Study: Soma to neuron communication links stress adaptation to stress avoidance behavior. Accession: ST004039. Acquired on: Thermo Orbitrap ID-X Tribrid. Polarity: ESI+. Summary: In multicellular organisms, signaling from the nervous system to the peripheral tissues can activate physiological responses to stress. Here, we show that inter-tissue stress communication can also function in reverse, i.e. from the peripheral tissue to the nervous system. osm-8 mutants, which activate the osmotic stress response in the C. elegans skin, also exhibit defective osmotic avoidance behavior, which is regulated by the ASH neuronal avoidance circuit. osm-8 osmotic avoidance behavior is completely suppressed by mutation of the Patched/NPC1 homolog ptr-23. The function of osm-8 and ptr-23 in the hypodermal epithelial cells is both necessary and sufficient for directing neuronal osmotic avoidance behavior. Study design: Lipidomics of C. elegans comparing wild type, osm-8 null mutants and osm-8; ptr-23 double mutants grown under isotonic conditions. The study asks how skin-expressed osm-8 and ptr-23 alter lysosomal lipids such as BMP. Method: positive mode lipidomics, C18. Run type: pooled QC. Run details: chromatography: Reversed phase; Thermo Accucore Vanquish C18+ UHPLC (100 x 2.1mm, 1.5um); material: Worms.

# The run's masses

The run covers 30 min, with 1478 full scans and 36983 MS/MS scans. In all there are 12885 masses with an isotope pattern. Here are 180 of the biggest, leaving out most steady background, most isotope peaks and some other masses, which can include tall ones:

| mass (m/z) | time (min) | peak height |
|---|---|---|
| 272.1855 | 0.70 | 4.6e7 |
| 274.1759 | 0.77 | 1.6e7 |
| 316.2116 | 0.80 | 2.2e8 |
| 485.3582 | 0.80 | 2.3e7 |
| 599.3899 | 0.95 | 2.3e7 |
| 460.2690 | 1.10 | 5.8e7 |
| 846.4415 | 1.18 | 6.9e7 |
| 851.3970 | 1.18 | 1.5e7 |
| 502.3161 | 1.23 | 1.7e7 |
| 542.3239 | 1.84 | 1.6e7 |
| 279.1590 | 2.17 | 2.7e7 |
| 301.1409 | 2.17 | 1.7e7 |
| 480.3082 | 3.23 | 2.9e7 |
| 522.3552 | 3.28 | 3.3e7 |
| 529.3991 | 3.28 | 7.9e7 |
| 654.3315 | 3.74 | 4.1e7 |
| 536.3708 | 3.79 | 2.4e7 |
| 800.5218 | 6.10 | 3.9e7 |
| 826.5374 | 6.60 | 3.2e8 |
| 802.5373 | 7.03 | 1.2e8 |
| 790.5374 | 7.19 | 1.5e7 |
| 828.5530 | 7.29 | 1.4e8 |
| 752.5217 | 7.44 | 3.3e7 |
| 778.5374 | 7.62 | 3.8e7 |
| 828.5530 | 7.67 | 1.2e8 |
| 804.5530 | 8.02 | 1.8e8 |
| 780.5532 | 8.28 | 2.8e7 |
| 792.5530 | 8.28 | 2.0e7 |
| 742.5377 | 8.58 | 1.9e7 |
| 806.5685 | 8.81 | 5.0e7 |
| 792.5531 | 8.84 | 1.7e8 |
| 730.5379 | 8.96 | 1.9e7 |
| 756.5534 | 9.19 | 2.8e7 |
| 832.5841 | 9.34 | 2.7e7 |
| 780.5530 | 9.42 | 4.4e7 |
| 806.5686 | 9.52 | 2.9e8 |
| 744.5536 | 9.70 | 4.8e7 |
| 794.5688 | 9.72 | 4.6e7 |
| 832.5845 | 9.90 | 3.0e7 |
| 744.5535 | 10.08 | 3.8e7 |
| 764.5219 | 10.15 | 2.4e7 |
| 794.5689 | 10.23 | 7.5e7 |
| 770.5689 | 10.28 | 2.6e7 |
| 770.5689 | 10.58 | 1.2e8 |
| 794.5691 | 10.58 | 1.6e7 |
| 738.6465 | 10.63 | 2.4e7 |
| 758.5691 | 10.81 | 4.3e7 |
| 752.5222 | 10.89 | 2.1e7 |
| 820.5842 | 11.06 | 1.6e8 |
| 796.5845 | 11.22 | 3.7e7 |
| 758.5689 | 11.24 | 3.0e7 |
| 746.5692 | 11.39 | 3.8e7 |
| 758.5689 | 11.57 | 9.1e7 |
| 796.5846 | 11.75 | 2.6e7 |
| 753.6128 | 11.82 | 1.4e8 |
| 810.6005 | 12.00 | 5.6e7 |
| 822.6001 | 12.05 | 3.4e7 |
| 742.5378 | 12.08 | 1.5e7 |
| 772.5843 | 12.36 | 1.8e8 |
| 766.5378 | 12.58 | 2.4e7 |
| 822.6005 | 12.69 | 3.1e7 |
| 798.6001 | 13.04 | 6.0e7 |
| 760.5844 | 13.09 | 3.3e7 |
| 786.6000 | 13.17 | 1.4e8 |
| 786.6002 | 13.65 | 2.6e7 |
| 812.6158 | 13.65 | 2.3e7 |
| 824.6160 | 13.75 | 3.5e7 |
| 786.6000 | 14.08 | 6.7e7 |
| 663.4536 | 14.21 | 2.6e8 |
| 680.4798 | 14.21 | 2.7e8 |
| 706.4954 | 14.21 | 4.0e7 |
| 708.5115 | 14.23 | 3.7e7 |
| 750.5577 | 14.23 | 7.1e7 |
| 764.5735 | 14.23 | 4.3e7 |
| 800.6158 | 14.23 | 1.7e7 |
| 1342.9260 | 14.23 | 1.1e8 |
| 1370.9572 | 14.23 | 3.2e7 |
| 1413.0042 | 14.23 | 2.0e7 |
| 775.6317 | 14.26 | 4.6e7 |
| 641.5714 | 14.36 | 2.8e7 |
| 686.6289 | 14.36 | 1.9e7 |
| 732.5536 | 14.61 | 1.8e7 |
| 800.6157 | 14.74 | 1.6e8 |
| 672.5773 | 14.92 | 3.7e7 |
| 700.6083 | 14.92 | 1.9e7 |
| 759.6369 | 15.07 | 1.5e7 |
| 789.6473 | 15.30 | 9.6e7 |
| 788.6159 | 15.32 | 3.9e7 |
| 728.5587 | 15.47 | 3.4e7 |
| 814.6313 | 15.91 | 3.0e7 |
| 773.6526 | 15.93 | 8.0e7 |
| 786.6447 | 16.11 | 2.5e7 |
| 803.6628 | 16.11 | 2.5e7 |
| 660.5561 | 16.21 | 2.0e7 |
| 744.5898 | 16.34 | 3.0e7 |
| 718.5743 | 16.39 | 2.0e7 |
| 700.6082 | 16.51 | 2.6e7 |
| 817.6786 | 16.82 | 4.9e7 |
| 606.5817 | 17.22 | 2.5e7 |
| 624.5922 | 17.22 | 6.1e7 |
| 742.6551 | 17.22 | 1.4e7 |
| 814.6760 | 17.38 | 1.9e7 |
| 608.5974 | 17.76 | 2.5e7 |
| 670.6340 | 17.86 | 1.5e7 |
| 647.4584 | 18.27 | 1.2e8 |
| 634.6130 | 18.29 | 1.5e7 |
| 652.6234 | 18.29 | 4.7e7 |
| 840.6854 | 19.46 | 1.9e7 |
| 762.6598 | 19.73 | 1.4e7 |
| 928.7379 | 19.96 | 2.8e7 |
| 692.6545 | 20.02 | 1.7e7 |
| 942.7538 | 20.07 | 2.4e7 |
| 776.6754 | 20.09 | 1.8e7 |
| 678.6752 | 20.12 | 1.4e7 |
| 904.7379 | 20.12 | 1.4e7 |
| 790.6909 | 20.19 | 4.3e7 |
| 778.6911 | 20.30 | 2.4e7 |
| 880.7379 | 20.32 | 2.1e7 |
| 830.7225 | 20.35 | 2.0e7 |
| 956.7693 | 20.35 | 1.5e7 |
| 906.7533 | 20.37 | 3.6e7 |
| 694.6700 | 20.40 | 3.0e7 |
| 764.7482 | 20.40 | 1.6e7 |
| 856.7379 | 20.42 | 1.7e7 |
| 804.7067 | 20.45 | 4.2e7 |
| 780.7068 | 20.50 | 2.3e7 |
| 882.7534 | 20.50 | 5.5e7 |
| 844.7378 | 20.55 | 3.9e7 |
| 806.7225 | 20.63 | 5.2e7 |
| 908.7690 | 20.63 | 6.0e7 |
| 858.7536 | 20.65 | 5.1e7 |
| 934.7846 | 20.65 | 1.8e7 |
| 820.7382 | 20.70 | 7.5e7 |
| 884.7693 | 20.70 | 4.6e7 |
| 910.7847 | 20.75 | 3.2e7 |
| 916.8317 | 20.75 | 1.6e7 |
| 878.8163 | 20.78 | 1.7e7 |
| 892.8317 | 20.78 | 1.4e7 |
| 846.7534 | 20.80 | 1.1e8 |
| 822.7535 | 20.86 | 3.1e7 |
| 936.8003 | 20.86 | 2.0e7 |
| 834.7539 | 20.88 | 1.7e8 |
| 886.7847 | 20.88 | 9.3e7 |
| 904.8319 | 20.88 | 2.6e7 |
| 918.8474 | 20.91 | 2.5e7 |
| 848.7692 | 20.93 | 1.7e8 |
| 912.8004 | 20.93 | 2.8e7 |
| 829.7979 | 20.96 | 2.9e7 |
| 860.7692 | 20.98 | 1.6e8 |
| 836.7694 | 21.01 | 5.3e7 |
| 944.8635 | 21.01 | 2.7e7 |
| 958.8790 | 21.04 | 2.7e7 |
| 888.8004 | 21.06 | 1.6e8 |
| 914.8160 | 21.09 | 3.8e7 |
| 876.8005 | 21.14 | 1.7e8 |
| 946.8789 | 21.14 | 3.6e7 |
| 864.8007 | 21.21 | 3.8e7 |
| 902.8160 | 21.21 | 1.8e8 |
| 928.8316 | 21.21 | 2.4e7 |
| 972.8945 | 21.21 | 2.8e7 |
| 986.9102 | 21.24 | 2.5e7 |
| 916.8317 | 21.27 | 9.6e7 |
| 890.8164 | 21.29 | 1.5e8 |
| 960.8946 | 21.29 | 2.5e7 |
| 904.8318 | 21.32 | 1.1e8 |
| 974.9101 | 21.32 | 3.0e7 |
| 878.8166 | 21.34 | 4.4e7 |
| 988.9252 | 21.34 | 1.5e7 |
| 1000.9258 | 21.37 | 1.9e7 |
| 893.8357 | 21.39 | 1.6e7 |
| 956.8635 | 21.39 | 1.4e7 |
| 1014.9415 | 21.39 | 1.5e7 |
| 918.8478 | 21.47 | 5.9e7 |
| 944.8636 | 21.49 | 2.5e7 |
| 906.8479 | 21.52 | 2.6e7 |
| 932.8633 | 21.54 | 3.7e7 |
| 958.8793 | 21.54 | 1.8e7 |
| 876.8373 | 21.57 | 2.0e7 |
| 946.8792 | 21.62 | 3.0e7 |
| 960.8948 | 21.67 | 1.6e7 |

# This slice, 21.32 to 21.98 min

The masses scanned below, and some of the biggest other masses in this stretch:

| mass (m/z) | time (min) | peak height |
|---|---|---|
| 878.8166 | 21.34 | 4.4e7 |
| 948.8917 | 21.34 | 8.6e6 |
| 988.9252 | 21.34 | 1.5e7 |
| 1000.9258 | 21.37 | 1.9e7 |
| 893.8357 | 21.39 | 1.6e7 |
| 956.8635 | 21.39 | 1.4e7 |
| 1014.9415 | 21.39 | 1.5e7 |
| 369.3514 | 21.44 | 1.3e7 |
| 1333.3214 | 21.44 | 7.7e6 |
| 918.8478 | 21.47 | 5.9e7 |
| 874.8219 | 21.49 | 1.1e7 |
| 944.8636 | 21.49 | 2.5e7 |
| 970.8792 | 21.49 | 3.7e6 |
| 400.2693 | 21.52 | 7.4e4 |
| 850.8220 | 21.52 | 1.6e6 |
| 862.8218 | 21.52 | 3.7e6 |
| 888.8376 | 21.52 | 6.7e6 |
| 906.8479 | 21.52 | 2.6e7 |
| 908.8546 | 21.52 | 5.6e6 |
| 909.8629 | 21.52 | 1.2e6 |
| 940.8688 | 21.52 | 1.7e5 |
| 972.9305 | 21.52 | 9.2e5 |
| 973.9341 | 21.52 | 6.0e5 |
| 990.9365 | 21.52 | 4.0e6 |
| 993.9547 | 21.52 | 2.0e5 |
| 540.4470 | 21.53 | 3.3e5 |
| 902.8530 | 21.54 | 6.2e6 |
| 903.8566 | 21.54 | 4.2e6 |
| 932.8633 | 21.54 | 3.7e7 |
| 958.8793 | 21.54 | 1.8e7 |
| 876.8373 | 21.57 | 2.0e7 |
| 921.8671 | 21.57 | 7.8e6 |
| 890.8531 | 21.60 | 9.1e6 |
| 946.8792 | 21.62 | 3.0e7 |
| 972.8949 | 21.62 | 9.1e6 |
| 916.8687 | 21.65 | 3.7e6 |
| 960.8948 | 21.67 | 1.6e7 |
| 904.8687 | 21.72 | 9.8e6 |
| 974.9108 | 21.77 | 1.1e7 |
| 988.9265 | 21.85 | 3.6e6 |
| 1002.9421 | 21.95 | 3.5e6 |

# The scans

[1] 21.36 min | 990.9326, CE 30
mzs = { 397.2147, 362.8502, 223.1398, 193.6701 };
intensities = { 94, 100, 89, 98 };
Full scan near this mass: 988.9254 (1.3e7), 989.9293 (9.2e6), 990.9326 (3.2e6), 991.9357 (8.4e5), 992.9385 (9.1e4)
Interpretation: Tentative composition C63H122NO6+. What was isolated is the M+2 isotope of that ion.

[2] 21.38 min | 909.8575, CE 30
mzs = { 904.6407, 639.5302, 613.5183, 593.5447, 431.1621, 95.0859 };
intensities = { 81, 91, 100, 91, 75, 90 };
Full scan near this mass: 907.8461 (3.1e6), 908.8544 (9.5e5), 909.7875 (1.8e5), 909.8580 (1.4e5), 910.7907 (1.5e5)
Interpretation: Ion formula C56H113N2O6+; adduct and structure open. Another ion of the same compound would help confirm this. The spectrum may be mixed.

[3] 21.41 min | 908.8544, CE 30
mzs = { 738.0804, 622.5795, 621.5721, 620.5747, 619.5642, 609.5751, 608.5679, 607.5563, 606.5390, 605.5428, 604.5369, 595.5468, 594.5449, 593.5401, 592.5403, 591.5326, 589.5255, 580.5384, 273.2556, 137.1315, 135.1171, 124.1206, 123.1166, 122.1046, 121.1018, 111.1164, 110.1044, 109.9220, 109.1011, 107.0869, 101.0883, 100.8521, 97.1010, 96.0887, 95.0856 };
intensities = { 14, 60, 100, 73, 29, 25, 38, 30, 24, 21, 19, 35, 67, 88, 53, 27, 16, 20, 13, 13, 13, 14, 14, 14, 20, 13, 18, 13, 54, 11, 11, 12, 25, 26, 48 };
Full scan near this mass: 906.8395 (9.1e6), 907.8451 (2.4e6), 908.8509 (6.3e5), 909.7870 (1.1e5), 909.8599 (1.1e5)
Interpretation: Tentative composition C57H112NO6+. What was isolated is the M+2 isotope of that ion.

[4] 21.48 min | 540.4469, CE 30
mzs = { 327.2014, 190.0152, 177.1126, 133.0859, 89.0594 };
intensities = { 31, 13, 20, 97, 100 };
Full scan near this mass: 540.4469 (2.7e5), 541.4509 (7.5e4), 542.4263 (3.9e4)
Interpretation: [M+NH4]+ of C28H58O8; a weak lead is CCCCCCCCCCCCCCOCCOCCOCCOCCOCCOCCOCCO or something close to it. Likely class: Organooxygen compounds.
Peak formulas, by exact mass: 327.2014 C14H31O8+

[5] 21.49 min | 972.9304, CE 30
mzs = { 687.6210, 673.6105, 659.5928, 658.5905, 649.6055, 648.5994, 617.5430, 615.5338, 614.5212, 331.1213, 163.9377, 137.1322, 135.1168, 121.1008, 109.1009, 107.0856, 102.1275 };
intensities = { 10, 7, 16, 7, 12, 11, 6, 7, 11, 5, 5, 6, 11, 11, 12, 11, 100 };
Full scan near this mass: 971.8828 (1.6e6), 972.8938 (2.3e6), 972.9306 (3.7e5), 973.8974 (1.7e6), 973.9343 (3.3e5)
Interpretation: Fragments with one fitting formula: 137.1322 C10H17+, 135.1168 C10H15+, 121.1008 C9H13+, 109.1009 C8H13+, 107.0856 C8H11+, 102.1275 C6H16N+. No formula scored well. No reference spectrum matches. The spectrum may be mixed.

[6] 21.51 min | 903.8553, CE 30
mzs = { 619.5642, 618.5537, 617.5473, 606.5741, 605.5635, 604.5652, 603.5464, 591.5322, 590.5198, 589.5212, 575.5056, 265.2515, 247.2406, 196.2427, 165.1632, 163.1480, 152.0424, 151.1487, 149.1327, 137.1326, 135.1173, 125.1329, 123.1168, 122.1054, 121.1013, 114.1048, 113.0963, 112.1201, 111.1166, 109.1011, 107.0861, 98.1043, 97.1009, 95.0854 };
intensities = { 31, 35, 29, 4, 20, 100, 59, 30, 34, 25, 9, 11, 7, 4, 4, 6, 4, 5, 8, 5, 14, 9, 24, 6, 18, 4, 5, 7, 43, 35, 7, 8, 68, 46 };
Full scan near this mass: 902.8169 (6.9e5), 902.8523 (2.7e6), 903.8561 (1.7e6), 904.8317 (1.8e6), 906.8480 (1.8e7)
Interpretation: Tentative composition C58H112NO5+. What was isolated is the M+1 isotope of that ion.

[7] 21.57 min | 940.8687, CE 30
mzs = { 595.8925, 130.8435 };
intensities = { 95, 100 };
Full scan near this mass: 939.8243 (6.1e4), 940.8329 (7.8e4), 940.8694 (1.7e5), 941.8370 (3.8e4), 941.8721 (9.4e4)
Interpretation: Tentative composition C61H114NO5+. Another ion of the same compound would help confirm this. Some main peaks are unassigned, so the spectrum may be mixed.

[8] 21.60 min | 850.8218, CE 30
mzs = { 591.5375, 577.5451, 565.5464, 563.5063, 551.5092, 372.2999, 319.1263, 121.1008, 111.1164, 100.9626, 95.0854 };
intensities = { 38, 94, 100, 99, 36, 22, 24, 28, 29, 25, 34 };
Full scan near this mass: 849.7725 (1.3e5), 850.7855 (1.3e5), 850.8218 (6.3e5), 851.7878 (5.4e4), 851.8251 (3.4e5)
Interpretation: Tentative composition C54H108NO5+.

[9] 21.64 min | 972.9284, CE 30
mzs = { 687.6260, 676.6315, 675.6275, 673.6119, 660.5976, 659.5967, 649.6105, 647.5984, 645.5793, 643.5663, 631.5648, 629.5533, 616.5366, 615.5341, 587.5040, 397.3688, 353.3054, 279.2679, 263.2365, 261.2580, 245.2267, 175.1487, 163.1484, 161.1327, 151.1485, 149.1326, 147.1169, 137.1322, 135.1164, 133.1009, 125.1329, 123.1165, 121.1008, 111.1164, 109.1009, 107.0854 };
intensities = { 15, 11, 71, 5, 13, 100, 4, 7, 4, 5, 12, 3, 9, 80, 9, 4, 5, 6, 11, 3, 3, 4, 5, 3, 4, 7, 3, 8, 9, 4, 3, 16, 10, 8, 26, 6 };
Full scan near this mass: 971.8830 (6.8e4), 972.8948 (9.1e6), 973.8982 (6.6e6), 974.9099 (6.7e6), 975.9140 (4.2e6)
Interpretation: Fragments with one fitting formula: 149.1326 C11H17+, 137.1322 C10H17+, 135.1164 C10H15+, 123.1165 C9H15+, 121.1008 C9H13+, 111.1164 C8H15+, 109.1009 C8H13+, 107.0854 C8H11+. No formula scored well. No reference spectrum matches. The spectrum may be mixed.

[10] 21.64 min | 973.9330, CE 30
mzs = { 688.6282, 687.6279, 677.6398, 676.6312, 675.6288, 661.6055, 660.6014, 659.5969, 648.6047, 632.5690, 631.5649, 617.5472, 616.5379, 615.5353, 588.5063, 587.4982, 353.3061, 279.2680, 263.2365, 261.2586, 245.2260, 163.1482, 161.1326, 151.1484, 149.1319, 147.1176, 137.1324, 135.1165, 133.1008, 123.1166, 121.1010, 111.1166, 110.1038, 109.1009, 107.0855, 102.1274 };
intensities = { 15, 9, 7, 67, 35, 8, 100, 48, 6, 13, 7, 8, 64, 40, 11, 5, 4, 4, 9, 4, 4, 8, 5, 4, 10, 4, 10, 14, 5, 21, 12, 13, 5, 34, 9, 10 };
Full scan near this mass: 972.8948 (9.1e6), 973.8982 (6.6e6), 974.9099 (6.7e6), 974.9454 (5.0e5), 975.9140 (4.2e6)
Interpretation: Fragments with one fitting formula: 163.1482 C12H19+, 149.1319 C11H17+, 137.1324 C10H17+, 135.1165 C10H15+, 123.1166 C9H15+, 121.1010 C9H13+, 111.1166 C8H15+, 109.1009 C8H13+, 107.0855 C8H11+, 102.1274 C6H16N+. No formula scored well. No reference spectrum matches. The spectrum may be mixed.

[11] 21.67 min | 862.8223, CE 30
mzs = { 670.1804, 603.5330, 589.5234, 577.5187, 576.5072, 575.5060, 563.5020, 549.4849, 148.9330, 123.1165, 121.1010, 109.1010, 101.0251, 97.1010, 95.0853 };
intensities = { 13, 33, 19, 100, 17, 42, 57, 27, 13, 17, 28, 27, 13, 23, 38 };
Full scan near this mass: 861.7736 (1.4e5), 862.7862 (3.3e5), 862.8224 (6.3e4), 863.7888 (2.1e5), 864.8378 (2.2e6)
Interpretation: Tentative composition C55H108NO5+.
Peak formulas, by exact mass: 577.5187 C37H69O4+ | 563.5020 C36H67O4+ | 123.1165 C9H15+ | 121.1010 C9H13+ | 109.1010 C8H13+ | 97.1010 C7H13+ | 95.0853 C7H11+

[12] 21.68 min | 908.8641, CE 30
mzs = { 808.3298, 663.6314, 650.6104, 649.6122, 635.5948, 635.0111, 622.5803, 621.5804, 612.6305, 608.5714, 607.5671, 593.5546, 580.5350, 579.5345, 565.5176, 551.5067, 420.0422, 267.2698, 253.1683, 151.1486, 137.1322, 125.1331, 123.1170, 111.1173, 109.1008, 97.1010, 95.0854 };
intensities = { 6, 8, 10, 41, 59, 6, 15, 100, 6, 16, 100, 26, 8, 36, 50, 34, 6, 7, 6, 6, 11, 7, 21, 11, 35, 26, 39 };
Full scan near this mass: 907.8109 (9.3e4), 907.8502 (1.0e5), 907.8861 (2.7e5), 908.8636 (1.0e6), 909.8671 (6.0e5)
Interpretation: Level 3: TG 54:0 | C57H110O6 | [M+NH4]+. Only the total of carbons and double bonds is known.
Peak formulas, by exact mass: 649.6122 C42H81O4+ | 635.5948 C41H79O4+ | 621.5804 C40H77O4+ | 579.5345 C37H71O4+ | 565.5176 C36H69O4+ | 151.1486 C11H19+ | 137.1322 C10H17+ | 125.1331 C9H17+ | 123.1170 C9H15+ | 111.1173 C8H15+ | 109.1008 C8H13+ | 97.1010 C7H13+ | 95.0854 C7H11+

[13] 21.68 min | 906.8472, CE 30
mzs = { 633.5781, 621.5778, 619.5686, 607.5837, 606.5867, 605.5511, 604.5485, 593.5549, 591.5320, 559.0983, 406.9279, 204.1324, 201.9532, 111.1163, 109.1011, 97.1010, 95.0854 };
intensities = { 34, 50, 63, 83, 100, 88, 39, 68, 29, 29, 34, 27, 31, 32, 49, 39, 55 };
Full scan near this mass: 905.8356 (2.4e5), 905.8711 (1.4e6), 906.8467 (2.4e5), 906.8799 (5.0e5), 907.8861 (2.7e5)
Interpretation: Ion formula C57H112NO6+; adduct and structure open. The spectrum may be mixed.

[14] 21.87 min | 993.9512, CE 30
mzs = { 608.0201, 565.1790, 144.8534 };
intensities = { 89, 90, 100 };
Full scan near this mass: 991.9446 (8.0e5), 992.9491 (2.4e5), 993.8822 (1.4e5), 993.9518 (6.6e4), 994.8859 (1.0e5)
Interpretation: Tentative composition C62H125N2O6+. Another ion of the same compound would help confirm this. The spectrum may be mixed.

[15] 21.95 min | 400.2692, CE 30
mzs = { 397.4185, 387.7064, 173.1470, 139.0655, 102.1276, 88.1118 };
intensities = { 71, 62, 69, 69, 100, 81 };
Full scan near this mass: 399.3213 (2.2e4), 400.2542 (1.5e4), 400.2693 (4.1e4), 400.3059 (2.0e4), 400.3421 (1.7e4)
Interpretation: Tentative composition C21H38NO6+. This scan alone may not settle the call. Some main peaks are unassigned, so the spectrum may be mixed. The spectrum may be mixed.

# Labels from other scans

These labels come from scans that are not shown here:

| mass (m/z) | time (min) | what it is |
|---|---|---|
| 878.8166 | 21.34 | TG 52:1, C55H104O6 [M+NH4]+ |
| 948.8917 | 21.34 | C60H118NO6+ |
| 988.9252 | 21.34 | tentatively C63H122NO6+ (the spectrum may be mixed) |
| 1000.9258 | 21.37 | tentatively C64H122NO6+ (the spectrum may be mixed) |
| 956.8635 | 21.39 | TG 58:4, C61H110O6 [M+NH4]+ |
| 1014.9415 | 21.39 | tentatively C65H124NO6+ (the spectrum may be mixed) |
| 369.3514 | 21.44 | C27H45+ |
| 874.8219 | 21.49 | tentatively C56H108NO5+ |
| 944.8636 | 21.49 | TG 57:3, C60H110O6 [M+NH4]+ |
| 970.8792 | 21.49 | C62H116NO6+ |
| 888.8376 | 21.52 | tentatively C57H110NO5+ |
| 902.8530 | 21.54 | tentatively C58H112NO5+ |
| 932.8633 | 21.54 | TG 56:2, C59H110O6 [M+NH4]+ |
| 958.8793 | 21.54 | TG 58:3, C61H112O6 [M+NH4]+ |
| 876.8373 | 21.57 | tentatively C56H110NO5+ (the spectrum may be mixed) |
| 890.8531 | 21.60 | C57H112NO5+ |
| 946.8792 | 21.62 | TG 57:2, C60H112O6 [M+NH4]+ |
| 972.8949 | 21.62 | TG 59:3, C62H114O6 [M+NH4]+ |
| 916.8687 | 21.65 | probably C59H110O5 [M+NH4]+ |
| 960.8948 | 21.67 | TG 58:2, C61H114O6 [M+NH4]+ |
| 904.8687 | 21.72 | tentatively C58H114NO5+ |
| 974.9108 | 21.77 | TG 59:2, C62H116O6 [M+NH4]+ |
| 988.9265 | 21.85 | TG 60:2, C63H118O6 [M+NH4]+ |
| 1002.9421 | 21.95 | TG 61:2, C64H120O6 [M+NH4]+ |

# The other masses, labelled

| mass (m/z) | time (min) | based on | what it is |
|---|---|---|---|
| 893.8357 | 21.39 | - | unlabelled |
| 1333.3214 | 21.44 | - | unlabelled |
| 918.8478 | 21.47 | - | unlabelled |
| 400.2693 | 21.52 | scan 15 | tentatively C21H38NO6+ (the spectrum may be mixed) |
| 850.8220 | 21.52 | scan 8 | tentatively C54H108NO5+ |
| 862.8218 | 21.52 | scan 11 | tentatively C55H108NO5+ |
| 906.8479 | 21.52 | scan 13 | probably C57H112NO6+ (the spectrum may be mixed) |
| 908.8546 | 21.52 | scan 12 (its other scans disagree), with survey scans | probably an isotope peak of 906.8479, and not the ion that its scan alone suggests |
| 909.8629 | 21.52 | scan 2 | probably C56H113N2O6+ (the spectrum may be mixed) |
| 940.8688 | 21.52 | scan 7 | tentatively C61H114NO5+ (the spectrum may be mixed) |
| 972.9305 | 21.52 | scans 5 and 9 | unlabelled |
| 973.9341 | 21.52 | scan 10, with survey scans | probably an isotope peak of 972.9305 |
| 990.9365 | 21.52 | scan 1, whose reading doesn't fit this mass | unlabelled |
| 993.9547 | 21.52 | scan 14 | tentatively C62H125N2O6+ (the spectrum may be mixed) |
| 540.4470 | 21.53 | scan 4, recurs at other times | tentatively CCCCCCCCCCCCCCOCCOCCOCCOCCOCCOCCOCCO or an isomer, C28H58O8 [M+NH4]+, usually a lab contaminant (perhaps background, or a peak's tail) |
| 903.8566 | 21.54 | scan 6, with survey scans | probably an isotope peak of 902.8530 |
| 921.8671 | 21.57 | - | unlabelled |